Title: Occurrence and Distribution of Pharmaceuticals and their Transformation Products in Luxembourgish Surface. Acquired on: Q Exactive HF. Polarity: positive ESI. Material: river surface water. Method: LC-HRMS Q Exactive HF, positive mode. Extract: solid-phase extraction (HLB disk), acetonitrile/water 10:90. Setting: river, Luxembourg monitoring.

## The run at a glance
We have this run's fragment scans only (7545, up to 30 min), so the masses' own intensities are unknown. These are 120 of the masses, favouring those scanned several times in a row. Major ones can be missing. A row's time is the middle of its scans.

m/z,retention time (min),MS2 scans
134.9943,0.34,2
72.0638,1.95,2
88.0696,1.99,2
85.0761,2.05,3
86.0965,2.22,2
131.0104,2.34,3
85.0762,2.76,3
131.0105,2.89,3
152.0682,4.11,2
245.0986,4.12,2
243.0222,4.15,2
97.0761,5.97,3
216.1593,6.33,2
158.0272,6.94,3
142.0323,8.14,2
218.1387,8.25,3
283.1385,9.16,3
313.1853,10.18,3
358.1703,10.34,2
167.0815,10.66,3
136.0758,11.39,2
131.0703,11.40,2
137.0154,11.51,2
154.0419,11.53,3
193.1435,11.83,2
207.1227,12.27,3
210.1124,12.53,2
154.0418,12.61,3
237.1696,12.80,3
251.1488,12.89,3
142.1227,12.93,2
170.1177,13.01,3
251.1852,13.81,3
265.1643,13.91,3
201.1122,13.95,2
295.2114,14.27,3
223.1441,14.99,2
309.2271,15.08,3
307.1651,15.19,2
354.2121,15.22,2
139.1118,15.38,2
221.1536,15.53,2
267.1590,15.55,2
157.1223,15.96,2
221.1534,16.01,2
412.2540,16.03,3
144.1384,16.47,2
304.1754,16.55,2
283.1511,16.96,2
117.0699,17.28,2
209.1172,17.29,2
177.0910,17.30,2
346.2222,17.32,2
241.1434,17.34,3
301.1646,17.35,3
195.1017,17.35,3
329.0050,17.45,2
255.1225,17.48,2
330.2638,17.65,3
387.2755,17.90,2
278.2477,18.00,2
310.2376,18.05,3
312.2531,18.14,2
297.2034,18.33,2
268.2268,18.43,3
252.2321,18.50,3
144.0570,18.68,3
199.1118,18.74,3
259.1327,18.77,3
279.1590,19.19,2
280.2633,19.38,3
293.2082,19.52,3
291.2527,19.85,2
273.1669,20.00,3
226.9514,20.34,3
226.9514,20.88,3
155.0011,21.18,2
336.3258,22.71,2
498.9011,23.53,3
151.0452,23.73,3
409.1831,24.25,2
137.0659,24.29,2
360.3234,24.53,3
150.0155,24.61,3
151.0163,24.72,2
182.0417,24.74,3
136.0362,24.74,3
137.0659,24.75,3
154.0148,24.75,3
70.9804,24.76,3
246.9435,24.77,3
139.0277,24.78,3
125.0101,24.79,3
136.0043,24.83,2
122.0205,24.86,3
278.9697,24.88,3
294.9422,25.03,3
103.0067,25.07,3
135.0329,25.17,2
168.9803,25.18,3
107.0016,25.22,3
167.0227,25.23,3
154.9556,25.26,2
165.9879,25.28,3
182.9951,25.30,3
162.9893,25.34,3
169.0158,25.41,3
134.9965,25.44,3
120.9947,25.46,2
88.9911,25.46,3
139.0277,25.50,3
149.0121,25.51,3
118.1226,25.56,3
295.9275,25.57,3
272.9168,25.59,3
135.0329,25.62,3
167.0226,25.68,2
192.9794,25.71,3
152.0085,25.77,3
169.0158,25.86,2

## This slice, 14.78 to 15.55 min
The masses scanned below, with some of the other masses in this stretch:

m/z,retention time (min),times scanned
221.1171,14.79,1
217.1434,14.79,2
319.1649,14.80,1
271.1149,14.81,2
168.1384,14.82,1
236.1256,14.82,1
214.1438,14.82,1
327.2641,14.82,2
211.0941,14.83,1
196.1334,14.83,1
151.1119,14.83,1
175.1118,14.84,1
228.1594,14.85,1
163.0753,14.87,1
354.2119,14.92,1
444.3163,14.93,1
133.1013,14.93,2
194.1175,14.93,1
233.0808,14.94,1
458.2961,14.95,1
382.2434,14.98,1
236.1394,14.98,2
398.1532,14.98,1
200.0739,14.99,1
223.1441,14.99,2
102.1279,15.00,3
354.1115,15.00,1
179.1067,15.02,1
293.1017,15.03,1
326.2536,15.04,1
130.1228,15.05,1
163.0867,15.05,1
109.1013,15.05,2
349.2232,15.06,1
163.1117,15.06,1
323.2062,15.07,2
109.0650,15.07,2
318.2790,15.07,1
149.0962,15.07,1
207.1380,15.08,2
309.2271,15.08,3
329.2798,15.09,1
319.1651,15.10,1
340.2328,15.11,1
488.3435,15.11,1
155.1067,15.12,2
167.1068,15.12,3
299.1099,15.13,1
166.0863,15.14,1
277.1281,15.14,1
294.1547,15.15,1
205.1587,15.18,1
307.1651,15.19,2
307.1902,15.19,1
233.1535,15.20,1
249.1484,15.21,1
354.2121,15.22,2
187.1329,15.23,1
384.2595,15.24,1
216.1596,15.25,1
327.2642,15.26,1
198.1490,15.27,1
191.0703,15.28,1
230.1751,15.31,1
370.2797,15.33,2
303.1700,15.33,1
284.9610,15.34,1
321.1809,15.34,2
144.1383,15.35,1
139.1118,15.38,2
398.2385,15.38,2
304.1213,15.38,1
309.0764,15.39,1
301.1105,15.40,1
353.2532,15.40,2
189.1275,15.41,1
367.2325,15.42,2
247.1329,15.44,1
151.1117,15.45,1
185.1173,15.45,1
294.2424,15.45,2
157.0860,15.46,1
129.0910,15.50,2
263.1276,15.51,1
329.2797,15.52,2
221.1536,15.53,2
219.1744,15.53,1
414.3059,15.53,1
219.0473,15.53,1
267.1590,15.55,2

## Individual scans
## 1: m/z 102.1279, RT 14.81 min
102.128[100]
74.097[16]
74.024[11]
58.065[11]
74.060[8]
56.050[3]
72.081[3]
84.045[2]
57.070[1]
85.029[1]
Ion C6H16N+, likely [M+H]+ of C6H15N; structure open. Estimated probability 0.99.
Fragment ions:
- 57.070 C4H9+
- 58.065 C3H8N+
- 72.081 C4H10N+
- 74.097 C4H12N+
- 102.128 C6H16N+ precursor
Chance of each structure for C6H15N [M+H]+:
- 0.57 Triethylamine, CCN(CC)CC
- 0.04 hexylamine, CCCCCCN
- 0.39 not listed

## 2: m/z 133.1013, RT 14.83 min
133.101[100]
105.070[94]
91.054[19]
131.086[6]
Ion formula C10H13+; adduct and structure open. Estimated probability 1.00.
Fragment ions:
- 91.054 C7H7+
- 105.070 C8H9+
- 133.101 C10H13+ precursor

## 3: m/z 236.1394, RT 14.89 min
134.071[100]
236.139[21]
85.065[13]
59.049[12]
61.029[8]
Ion C12H18N3O2+, likely [M+H]+ of C12H17N3O2; structure open. Estimated probability 0.92.
Fragment ions:
- 59.049 C3H7O+
- 61.029 C2H5O2+
- 85.065 C5H9O+
- 134.071 C7H8N3+
- 236.139 C12H18N3O2+ precursor

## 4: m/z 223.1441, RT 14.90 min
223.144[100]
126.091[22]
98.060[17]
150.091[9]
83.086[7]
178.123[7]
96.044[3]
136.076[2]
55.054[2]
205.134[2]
Ion formula C12H19N2O2+; adduct and structure open. Estimated probability 0.98.
Fragment ions:
- 55.054 C4H7+
- 83.086 C6H11+
- 96.044 C5H6NO+
- 98.060 C5H8NO+
- 126.091 C7H12NO+
- 136.076 C8H10NO+
- 150.091 C9H12NO+
- 178.123 C11H16NO+
- 205.134 C12H17N2O+
- 223.144 C12H19N2O2+ precursor

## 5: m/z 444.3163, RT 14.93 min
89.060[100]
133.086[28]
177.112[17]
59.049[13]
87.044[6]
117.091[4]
Ion C20H46NO9+, likely [M+NH4]+ of C20H42O9; structure open. Estimated probability 0.99.
Fragment ions:
- 59.049 C3H7O+
- 87.044 C4H7O2+
- 89.060 C4H9O2+
- 117.091 C6H13O2+
- 133.086 C6H13O3+
- 177.112 C8H17O4+
Chance of each structure for C20H42O9 [M+NH4]+:
- 0.12 CC(O)COC(C)COC(C)COC(C)COCCOCCOCCOCCO (in silico)
- 0.09 CC(CO)OCC(C)OCC(C)OCC(C)OCCOCCOCCOCCO (in silico)
- 0.79 not listed

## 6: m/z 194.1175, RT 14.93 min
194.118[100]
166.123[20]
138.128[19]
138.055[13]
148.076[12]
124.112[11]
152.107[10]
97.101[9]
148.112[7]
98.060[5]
Ion formula C11H16NO2+; adduct and structure open. Estimated probability 0.92.
Fragment ions:
- 97.101 C7H13+
- 98.060 C5H8NO+
- 124.112 C8H14N+
- 138.055 C7H8NO2+
- 138.128 C9H16N+
- 148.076 C9H10NO+
- 148.112 C10H14N+
- 152.107 C9H14NO+
- 166.123 C10H16NO+
- 194.118 C11H16NO2+ precursor

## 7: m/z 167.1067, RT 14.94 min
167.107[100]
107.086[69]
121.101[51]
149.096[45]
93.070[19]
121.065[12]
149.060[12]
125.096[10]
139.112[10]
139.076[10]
Ion C10H15O2+, likely [M+H]+ of C10H14O2; structure open. Estimated probability 0.79.
Fragment ions:
- 93.070 C7H9+
- 107.086 C8H11+
- 121.065 C8H9O+
- 121.101 C9H13+
- 125.096 C8H13O+
- 139.076 C8H11O2+
- 139.112 C9H15O+
- 149.096 C10H13O+
- 167.107 C10H15O2+ precursor

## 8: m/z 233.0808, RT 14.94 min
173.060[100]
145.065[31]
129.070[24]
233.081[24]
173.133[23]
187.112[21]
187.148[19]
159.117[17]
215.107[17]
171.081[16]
Ion formula C13H13O4+; adduct and structure open. Estimated probability 0.96.
Fragment ions:
- 129.070 C10H9+
- 145.065 C10H9O+
- 171.081 C12H11O+
- 173.060 C11H9O2+
- 233.081 C13H13O4+ precursor

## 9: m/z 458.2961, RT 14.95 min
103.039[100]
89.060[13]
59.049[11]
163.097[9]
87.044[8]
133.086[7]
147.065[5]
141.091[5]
Ion C20H44NO10+, likely [M+NH4]+ of C20H40O10; structure open. Estimated probability 0.97.
Fragment ions:
- 59.049 C3H7O+
- 87.044 C4H7O2+
- 89.060 C4H9O2+
- 103.039 C4H7O3+
- 133.086 C6H13O3+
- 141.091 C8H13O2+
- 147.065 C6H11O4+
- 163.097 C7H15O4+
Chance of each structure for C20H40O10 [M+NH4]+:
- 0.44 CC(C)(C)OC(=O)COCCOCCOCCOCCOCCOCCOCCO
- 0.04 CCCCOC(=O)COCCOCCOCCOCCOCCOCCOCCO
- 0.52 not listed

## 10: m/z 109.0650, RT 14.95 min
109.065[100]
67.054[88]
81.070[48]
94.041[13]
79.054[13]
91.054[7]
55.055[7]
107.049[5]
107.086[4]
Ion formula C7H9O+; adduct and structure open. Estimated probability 1.00.
Fragment ions:
- 55.055 C4H7+
- 67.054 C5H7+
- 79.054 C6H7+
- 81.070 C6H9+
- 91.054 C7H7+
- 94.041 C6H6O+•
- 109.065 C7H9O+ precursor

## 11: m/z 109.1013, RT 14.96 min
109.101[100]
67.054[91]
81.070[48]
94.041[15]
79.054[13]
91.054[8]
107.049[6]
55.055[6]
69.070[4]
Ion formula C8H13+; adduct and structure open. Estimated probability 1.00.
Fragment ions:
- 55.055 C4H7+
- 67.054 C5H7+
- 69.070 C5H9+
- 79.054 C6H7+
- 81.070 C6H9+
- 109.101 C8H13+ precursor

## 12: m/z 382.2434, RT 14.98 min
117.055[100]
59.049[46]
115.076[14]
Ion C17H36NO8+, likely [M+NH4]+ of C17H32O8; structure open. Estimated probability 0.93.
Fragment ions:
- 59.049 C3H7O+
- 115.076 C6H11O2+
- 117.055 C5H9O3+

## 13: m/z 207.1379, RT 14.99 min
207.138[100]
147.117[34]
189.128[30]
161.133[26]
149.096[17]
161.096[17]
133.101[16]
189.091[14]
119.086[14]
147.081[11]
Ion formula C13H19O2+; adduct and structure open. Estimated probability 1.00.
Fragment ions:
- 119.086 C9H11+
- 133.101 C10H13+
- 147.081 C10H11O+
- 147.117 C11H15+
- 149.096 C10H13O+
- 161.096 C11H13O+
- 161.133 C12H17+
- 189.128 C13H17O+
- 207.138 C13H19O2+ precursor
Chance of each structure for C13H18O2 [M+H]+:
- 0.06 3,5,5-trimethyl-4-[(E)-3-oxobut-1-enyl]cyclohex-3-en-1-one, CC(=O)C=CC1=C(C)CC(=O)CC1(C)C
- 0.04 4-Oxo-b-ionone, CC(=O)C=CC1=C(C)C(=O)CCC1(C)C
- 0.90 not listed

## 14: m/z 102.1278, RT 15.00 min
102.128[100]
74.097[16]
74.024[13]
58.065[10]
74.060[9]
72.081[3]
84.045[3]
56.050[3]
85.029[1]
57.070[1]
Ion C6H16N+, likely [M+H]+ of C6H15N; structure open. Estimated probability 0.99.
Fragment ions:
- 57.070 C4H9+
- 58.065 C3H8N+
- 72.081 C4H10N+
- 74.097 C4H12N+
- 102.128 C6H16N+ precursor
Chance of each structure for C6H15N [M+H]+:
- 0.57 Triethylamine, CCN(CC)CC
- 0.04 hexylamine, CCCCCCN
- 0.39 not listed

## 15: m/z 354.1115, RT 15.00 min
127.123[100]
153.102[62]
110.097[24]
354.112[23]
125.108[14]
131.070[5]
Fragments with one fitting formula: 127.123 C7H15N2+, 125.108 C7H13N2+, 110.097 C7H12N+. Ranked ion formulas (unconfirmed): C15H20N3O5S+ 0.49; C18H17ClN5O+ 0.17. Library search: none.

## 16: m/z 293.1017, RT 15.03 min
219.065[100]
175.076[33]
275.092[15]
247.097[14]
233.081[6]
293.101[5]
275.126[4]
Ion formula C15H17O6+; adduct and structure open. Estimated probability 1.00.
Fragment ions:
- 175.076 C11H11O2+
- 219.065 C12H11O4+
- 233.081 C13H13O4+
- 247.097 C14H15O4+
- 275.092 C15H15O5+
- 293.101 C15H17O6+ precursor

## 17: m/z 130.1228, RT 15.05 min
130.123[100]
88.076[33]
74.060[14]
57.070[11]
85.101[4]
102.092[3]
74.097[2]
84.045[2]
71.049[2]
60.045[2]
Ion C7H16NO+, likely [M+H]+ of C7H15NO; structure open. Estimated probability 0.97.
Fragment ions:
- 57.070 C4H9+
- 60.045 C2H6NO+
- 71.049 C4H7O+
- 74.060 C3H8NO+
- 74.097 C4H12N+
- 85.101 C6H13+
- 88.076 C4H10NO+
- 102.092 C5H12NO+
- 130.123 C7H16NO+ precursor
Chance of each structure for C7H15NO [M+H]+:
- 0.40 Heptanamide, CCCCCCC(N)=O
- 0.60 not listed

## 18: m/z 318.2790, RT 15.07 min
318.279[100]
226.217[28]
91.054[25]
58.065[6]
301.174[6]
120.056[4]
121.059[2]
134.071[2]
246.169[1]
Ion C21H36NO+, likely [M]+ of C21H36NO; structure open. Estimated probability 0.91.
Fragment ions:
- 58.065 C3H8N+
- 91.054 C7H7+
- 226.217 C14H28NO+
- 318.279 C21H36NO+ precursor
Chance of each structure for C21H36NO [M]+:
- 0.23 CC(=O)CCCCCCCCCC[N+](C)(C)Cc1ccccc1 (in silico)
- 0.77 not listed

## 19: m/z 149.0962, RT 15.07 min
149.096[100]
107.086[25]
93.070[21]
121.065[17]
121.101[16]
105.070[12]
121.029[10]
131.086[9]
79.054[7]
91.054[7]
Ion formula C10H13O+; adduct and structure open. Estimated probability 1.00.
Fragment ions:
- 79.054 C6H7+
- 91.054 C7H7+
- 93.070 C7H9+
- 105.070 C8H9+
- 107.086 C8H11+
- 121.065 C8H9O+
- 121.101 C9H13+
- 131.086 C10H11+
- 149.096 C10H13O+ precursor

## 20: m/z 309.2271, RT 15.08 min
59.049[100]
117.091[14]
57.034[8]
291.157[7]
Ion C15H33O6+, likely [M+H]+ of C15H32O6; structure open. Estimated probability 0.92.
Fragment ions:
- 57.034 C3H5O+
- 59.049 C3H7O+
- 117.091 C6H13O2+

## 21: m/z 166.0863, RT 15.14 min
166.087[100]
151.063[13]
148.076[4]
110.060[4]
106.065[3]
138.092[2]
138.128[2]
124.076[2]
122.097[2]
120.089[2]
Ion formula C9H12NO2+; adduct and structure open. Estimated probability 1.00.
Fragment ions:
- 106.065 C7H8N+
- 110.060 C6H8NO+
- 122.097 C8H12N+
- 124.076 C7H10NO+
- 138.092 C8H12NO+
- 148.076 C9H10NO+
- 151.063 C8H9NO2+•
- 166.087 C9H12NO2+ precursor

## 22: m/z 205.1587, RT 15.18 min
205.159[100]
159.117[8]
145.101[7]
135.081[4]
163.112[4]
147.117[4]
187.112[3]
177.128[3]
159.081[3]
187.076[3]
Ion formula C14H21O+; adduct and structure open. Estimated probability 1.00.
Fragment ions:
- 135.081 C9H11O+
- 145.101 C11H13+
- 147.117 C11H15+
- 159.117 C12H15+
- 163.112 C11H15O+
- 177.128 C12H17O+
- 205.159 C14H21O+ precursor

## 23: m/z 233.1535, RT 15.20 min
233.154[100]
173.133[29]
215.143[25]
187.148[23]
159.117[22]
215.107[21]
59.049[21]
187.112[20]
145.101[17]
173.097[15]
Ion formula C15H21O2+; adduct and structure open. Estimated probability 1.00.
Fragment ions:
- 59.049 C3H7O+
- 145.101 C11H13+
- 159.117 C12H15+
- 173.097 C12H13O+
- 173.133 C13H17+
- 187.112 C13H15O+
- 187.148 C14H19+
- 215.143 C15H19O+
- 233.154 C15H21O2+ precursor

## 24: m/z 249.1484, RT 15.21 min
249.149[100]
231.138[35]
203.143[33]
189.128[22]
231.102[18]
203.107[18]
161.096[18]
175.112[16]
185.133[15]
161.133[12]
Ion C15H21O3+, likely [M+H]+ of C15H20O3; structure open. Estimated probability 0.81. Likely class: Prenol lipids.
Fragment ions:
- 161.096 C11H13O+
- 161.133 C12H17+
- 175.112 C12H15O+
- 185.133 C14H17+
- 189.128 C13H17O+
- 203.107 C13H15O2+
- 203.143 C14H19O+
- 231.138 C15H19O2+
- 249.149 C15H21O3+ precursor

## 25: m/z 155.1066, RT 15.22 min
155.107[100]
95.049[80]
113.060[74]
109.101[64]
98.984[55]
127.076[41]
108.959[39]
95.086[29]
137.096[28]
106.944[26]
Ion C9H15O2+, likely [M+H]+ of C9H14O2; structure open. Estimated probability 0.94.
Fragment ions:
- 95.049 C6H7O+
- 95.086 C7H11+
- 109.101 C8H13+
- 113.060 C6H9O2+
- 127.076 C7H11O2+
- 137.096 C9H13O+
- 155.107 C9H15O2+ precursor

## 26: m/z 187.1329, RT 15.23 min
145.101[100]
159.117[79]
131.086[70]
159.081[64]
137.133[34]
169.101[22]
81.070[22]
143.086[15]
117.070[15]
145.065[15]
Best ion formula, uncertain: C10H19O3+. Another ion of the same compound would help confirm this.

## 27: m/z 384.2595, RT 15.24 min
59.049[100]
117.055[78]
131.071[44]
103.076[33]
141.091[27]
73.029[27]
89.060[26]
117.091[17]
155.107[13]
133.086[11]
Ion C17H38NO8+, likely [M+NH4]+ of C17H34O8; structure open. Estimated probability 0.93.
Fragment ions:
- 59.049 C3H7O+
- 73.029 C3H5O2+
- 89.060 C4H9O2+
- 103.076 C5H11O2+
- 117.055 C5H9O3+
- 117.091 C6H13O2+
- 131.071 C6H11O3+
- 133.086 C6H13O3+
- 141.091 C8H13O2+
- 155.107 C9H15O2+

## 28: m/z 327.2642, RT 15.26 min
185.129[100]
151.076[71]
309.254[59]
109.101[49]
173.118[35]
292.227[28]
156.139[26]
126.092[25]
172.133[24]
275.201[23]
Ion C18H35N2O3+, likely [M+H]+ of C18H34N2O3; structure open. Estimated probability 0.95.
Fragment ions:
- 109.101 C8H13+
- 126.092 C7H12NO+
- 151.076 C9H11O2+
- 156.139 C9H18NO+
- 172.133 C9H18NO2+
- 173.118 C9H17O3+
- 185.129 C9H17N2O2+
- 292.227 C18H30NO2+
- 309.254 C18H33N2O2+

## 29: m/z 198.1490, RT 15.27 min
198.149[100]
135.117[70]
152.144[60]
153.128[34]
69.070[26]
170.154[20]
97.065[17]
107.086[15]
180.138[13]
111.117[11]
Ion formula C11H20NO2+; adduct and structure open. Estimated probability 1.00.
Fragment ions:
- 69.070 C5H9+
- 97.065 C6H9O+
- 107.086 C8H11+
- 111.117 C8H15+
- 135.117 C10H15+
- 152.144 C10H18N+
- 153.128 C10H17O+
- 170.154 C10H20NO+
- 180.138 C11H18NO+
- 198.149 C11H20NO2+ precursor

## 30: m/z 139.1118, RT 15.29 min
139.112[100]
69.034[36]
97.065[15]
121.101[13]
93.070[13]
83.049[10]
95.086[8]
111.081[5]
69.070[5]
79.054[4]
Ion formula C9H15O+; adduct and structure open. Estimated probability 0.99.
Fragment ions:
- 69.034 C4H5O+
- 69.070 C5H9+
- 79.054 C6H7+
- 83.049 C5H7O+
- 93.070 C7H9+
- 95.086 C7H11+
- 97.065 C6H9O+
- 111.081 C7H11O+
- 121.101 C9H13+
- 139.112 C9H15O+ precursor

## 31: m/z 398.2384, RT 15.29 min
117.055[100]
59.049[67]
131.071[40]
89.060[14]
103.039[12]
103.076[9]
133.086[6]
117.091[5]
Ion C17H36NO9+, likely [M+NH4]+ of C17H32O9; structure open. Estimated probability 0.90. Likely class: Carboxylic acids and derivatives.
Fragment ions:
- 59.049 C3H7O+
- 89.060 C4H9O2+
- 103.039 C4H7O3+
- 103.076 C5H11O2+
- 117.055 C5H9O3+
- 117.091 C6H13O2+
- 131.071 C6H11O3+
- 133.086 C6H13O3+

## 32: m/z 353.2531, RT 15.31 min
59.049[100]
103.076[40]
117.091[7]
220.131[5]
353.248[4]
Tentatively CC(O)COC(C)COC(C)COC(C)COC(C)COC(C)O or a related isomer (C17H36O7, [M+H]+). Estimated probability 0.51. Likely class: Organooxygen compounds.
Fragment ions:
- 59.049 C3H7O+
- 103.076 C5H11O2+
- 117.091 C6H13O2+
Chance of each structure for C17H36O7 [M+H]+:
- 0.08 CC(O)COC(C)COC(C)COC(C)COC(C)COC(C)O
- 0.08 CC(O)COC(C)COC(C)COC(C)COC(C)COCCO (in silico)
- 0.05 CC(CO)OCC(C)OCC(C)OCC(C)OCC(C)OCCO (in silico)
- 0.79 not listed

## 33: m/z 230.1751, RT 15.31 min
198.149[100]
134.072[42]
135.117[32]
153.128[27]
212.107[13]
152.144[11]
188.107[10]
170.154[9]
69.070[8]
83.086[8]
Ion C12H24NO3+, likely [M+H]+ of C12H23NO3; structure open. Estimated probability 0.93. Likely class: Fatty Acyls.
Fragment ions:
- 69.070 C5H9+
- 83.086 C6H11+
- 135.117 C10H15+
- 152.144 C10H18N+
- 153.128 C10H17O+
- 170.154 C10H20NO+
- 198.149 C11H20NO2+

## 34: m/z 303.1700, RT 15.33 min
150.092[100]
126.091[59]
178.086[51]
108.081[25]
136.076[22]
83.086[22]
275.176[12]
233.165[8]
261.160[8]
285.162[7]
Ion formula C17H23N2O3+; adduct and structure open. Estimated probability 0.99.
Fragment ions:
- 83.086 C6H11+
- 108.081 C7H10N+
- 126.091 C7H12NO+
- 136.076 C8H10NO+
- 150.092 C9H12NO+
- 178.086 C10H12NO2+
- 233.165 C14H21N2O+
- 261.160 C15H21N2O2+
- 275.176 C16H23N2O2+

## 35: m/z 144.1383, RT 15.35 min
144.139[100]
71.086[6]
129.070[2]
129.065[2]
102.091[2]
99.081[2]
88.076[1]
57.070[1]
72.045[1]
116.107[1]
Ion C8H18NO+, likely [M+H]+ of C8H17NO; structure open. Estimated probability 0.99.
Fragment ions:
- 57.070 C4H9+
- 71.086 C5H11+
- 72.045 C3H6NO+
- 88.076 C4H10NO+
- 99.081 C6H11O+
- 102.091 C5H12NO+
- 116.107 C6H14NO+
- 144.139 C8H18NO+ precursor
Chance of each structure for C8H17NO [M+H]+:
- 0.37 Octanamide, CCCCCCCC(N)=O
- 0.63 not listed

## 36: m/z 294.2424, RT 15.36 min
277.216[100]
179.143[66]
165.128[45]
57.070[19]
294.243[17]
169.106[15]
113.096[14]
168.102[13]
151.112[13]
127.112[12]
Ion formula C18H32NO2+; adduct and structure open. Estimated probability 1.00.
Fragment ions:
- 57.070 C4H9+
- 113.096 C7H13O+
- 127.112 C8H15O+
- 151.112 C10H15O+
- 165.128 C11H17O+
- 168.102 C9H14NO2+
- 179.143 C12H19O+
- 277.216 C18H29O2+
- 294.243 C18H32NO2+ precursor

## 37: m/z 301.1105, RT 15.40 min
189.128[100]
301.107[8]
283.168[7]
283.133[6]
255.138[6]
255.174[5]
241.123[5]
Ranked ion formulas (unconfirmed): C15H17N4OS+ 0.25. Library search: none.

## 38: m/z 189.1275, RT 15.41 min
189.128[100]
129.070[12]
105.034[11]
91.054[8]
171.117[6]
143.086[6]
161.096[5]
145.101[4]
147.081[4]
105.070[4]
Ion formula C13H17O+; adduct and structure open. Estimated probability 1.00.
Fragment ions:
- 91.054 C7H7+
- 105.034 C7H5O+
- 105.070 C8H9+
- 129.070 C10H9+
- 143.086 C11H11+
- 145.101 C11H13+
- 147.081 C10H11O+
- 161.096 C11H13O+
- 171.117 C13H15+
- 189.128 C13H17O+ precursor

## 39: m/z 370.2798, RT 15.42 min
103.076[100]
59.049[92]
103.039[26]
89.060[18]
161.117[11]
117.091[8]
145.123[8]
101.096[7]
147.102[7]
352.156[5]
Comes out with scan 32, and together they fit one molecule, C17H36O7, as [M+H]+ there and [M+NH4]+ here. The ion is then C17H40NO7+.
Fragment ions:
- 59.049 C3H7O+
- 89.060 C4H9O2+
- 101.096 C6H13O+
- 103.039 C4H7O3+
- 103.076 C5H11O2+
- 117.091 C6H13O2+
- 145.123 C8H17O2+
- 147.102 C7H15O3+
- 161.117 C8H17O3+
Chance of each structure for C17H36O7 [M+NH4]+:
- 0.10 CC(O)COC(C)COC(C)COC(C)COC(C)COCCO (in silico)
- 0.03 CC(CO)OCC(C)OCC(C)OCC(C)OCC(C)OCCO (in silico)
- 0.87 not listed

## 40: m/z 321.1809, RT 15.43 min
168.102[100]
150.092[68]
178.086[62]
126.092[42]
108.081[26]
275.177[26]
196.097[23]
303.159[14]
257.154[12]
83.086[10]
Ion C17H25N2O4+, likely [M+H]+ of C17H24N2O4; structure open. Estimated probability 0.88.
Fragment ions:
- 83.086 C6H11+
- 108.081 C7H10N+
- 126.092 C7H12NO+
- 150.092 C9H12NO+
- 168.102 C9H14NO2+
- 178.086 C10H12NO2+
- 196.097 C10H14NO3+
- 275.177 C16H23N2O2+

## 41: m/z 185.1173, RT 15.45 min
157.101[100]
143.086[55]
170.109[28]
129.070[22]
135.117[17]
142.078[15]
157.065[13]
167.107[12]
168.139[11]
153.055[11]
Ion C10H17O3+, likely [M+H]+ of C10H16O3; structure open.

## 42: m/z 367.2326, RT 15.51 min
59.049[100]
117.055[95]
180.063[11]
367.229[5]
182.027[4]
Best ion formula, uncertain: C17H35O8+. Estimated probability 0.51.
Fragment ions:
- 59.049 C3H7O+
- 117.055 C5H9O3+
- 367.229 C17H35O8+ precursor

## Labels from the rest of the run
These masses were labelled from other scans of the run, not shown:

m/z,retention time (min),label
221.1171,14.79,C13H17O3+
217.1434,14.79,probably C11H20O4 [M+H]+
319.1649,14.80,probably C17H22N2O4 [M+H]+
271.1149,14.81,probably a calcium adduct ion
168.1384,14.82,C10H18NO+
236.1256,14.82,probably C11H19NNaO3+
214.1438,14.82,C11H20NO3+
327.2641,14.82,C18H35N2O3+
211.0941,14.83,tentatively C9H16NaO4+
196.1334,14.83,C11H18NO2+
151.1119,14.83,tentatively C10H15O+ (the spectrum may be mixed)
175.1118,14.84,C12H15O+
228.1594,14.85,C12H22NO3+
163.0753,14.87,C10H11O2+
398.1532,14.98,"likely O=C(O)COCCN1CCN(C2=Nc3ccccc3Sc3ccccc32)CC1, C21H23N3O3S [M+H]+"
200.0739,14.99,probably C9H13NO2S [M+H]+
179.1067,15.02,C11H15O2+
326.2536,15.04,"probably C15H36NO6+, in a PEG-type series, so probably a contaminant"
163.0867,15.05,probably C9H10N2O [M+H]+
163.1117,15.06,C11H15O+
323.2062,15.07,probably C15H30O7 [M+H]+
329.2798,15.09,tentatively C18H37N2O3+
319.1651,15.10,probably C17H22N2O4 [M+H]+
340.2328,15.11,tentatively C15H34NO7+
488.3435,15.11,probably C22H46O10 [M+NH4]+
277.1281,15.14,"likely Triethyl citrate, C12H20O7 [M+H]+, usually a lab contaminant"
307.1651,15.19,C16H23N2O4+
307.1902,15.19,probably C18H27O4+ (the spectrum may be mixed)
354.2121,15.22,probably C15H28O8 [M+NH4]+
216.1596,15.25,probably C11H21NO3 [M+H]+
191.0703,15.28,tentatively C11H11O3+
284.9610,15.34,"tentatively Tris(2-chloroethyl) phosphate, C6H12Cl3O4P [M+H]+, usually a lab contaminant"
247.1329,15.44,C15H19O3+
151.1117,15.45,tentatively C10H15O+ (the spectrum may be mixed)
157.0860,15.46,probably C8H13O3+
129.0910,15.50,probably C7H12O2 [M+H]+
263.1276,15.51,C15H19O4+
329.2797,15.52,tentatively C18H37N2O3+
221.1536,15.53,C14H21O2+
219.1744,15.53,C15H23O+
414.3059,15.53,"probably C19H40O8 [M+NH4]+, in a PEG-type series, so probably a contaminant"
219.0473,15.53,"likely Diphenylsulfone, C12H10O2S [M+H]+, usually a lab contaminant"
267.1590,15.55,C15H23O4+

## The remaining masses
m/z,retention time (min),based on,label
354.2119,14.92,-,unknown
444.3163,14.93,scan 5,probably C20H42O9 [M+NH4]+
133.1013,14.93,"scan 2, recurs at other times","C10H13+ (perhaps background, or a peak's tail)"
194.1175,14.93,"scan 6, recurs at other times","C11H16NO2+ (perhaps background, or a peak's tail)"
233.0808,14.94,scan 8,C13H13O4+
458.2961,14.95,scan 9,probably C20H40O10 [M+NH4]+
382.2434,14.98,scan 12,probably C17H32O8 [M+NH4]+
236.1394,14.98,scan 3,probably C12H17N3O2 [M+H]+
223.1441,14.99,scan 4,C12H19N2O2+
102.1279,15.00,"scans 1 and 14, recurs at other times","probably C6H15N [M+H]+ (perhaps background, or a peak's tail)"
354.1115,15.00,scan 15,unknown
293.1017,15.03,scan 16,C15H17O6+
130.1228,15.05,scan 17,probably C7H15NO [M+H]+
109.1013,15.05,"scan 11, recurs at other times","C8H13+ (perhaps background, or a peak's tail)"
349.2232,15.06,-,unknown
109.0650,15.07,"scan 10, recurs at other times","C7H9O+ (perhaps background, or a peak's tail)"
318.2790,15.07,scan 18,probably C21H36NO [M]+
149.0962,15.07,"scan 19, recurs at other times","C10H13O+ (perhaps background, or a peak's tail)"
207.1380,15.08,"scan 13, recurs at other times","C13H19O2+ (perhaps background, or a peak's tail)"
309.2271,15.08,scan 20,probably C15H32O6 [M+H]+
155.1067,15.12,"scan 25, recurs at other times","probably C9H14O2 [M+H]+ (perhaps background, or a peak's tail)"
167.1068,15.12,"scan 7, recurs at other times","probably C10H14O2 [M+H]+ (perhaps background, or a peak's tail)"
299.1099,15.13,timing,"probably [M+Na]+ of the molecule that gives 277.1281 (likely Triethyl citrate), usually a lab contaminant"
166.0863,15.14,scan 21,C9H12NO2+
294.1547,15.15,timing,"probably [M+NH4]+ of the molecule that gives 277.1281 (likely Triethyl citrate), usually a lab contaminant"
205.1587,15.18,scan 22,C14H21O+
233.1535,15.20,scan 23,C15H21O2+
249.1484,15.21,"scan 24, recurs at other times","probably C15H20O3 [M+H]+ (perhaps background, or a peak's tail)"
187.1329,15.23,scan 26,tentatively C10H19O3+
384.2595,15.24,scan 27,probably C17H34O8 [M+NH4]+
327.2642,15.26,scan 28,probably C18H34N2O3 [M+H]+
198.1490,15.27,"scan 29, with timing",probably [M+H-H2O]+ of the molecule that gives 216.1596 (C11H21NO3)
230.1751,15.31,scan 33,probably C12H23NO3 [M+H]+
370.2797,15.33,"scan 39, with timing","probably [M+NH4]+ of the molecule that gives 353.2532 (tentatively CC(O)COC(C)COC(C)COC(C)COC(C)COC(C)O or an isomer), usually a lab contaminant"
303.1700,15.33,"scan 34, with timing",probably [M+H-H2O]+ of the molecule that gives 321.1809 (C17H24N2O4)
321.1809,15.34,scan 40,probably C17H24N2O4 [M+H]+
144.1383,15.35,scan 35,probably C8H17NO [M+H]+
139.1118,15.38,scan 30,C9H15O+
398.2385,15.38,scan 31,probably C17H32O9 [M+NH4]+
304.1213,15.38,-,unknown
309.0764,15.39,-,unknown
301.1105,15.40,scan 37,unknown
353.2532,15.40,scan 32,"tentatively CC(O)COC(C)COC(C)COC(C)COC(C)COC(C)O or an isomer, C17H36O7 [M+H]+, usually a lab contaminant"
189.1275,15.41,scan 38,C13H17O+
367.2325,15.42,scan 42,tentatively C17H35O8+
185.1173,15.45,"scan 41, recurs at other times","probably C10H16O3 [M+H]+ (perhaps background, or a peak's tail)"
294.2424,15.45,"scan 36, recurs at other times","C18H32NO2+ (perhaps background, or a peak's tail)"

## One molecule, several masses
- At 15.14 min, 3 masses probably come from one molecule, likely Triethyl citrate (C12H20O7), usually a lab contaminant: 277.1281 [M+H]+, 299.1099 [M+Na]+ and 294.1547 [M+NH4]+.
- At 15.25 min, 2 masses probably come from one molecule, C11H21NO3: 216.1596 [M+H]+ and 198.1490 [M+H-H2O]+.
- At 15.34 min, 2 masses probably come from one molecule, C17H24N2O4: 321.1809 [M+H]+ and 303.1700 [M+H-H2O]+.
- At 15.40 min, 2 masses probably come from one molecule, tentatively CC(O)COC(C)COC(C)COC(C)COC(C)COC(C)O or an isomer (C17H36O7), usually a lab contaminant: 353.2532 [M+H]+ and 370.2797 [M+NH4]+.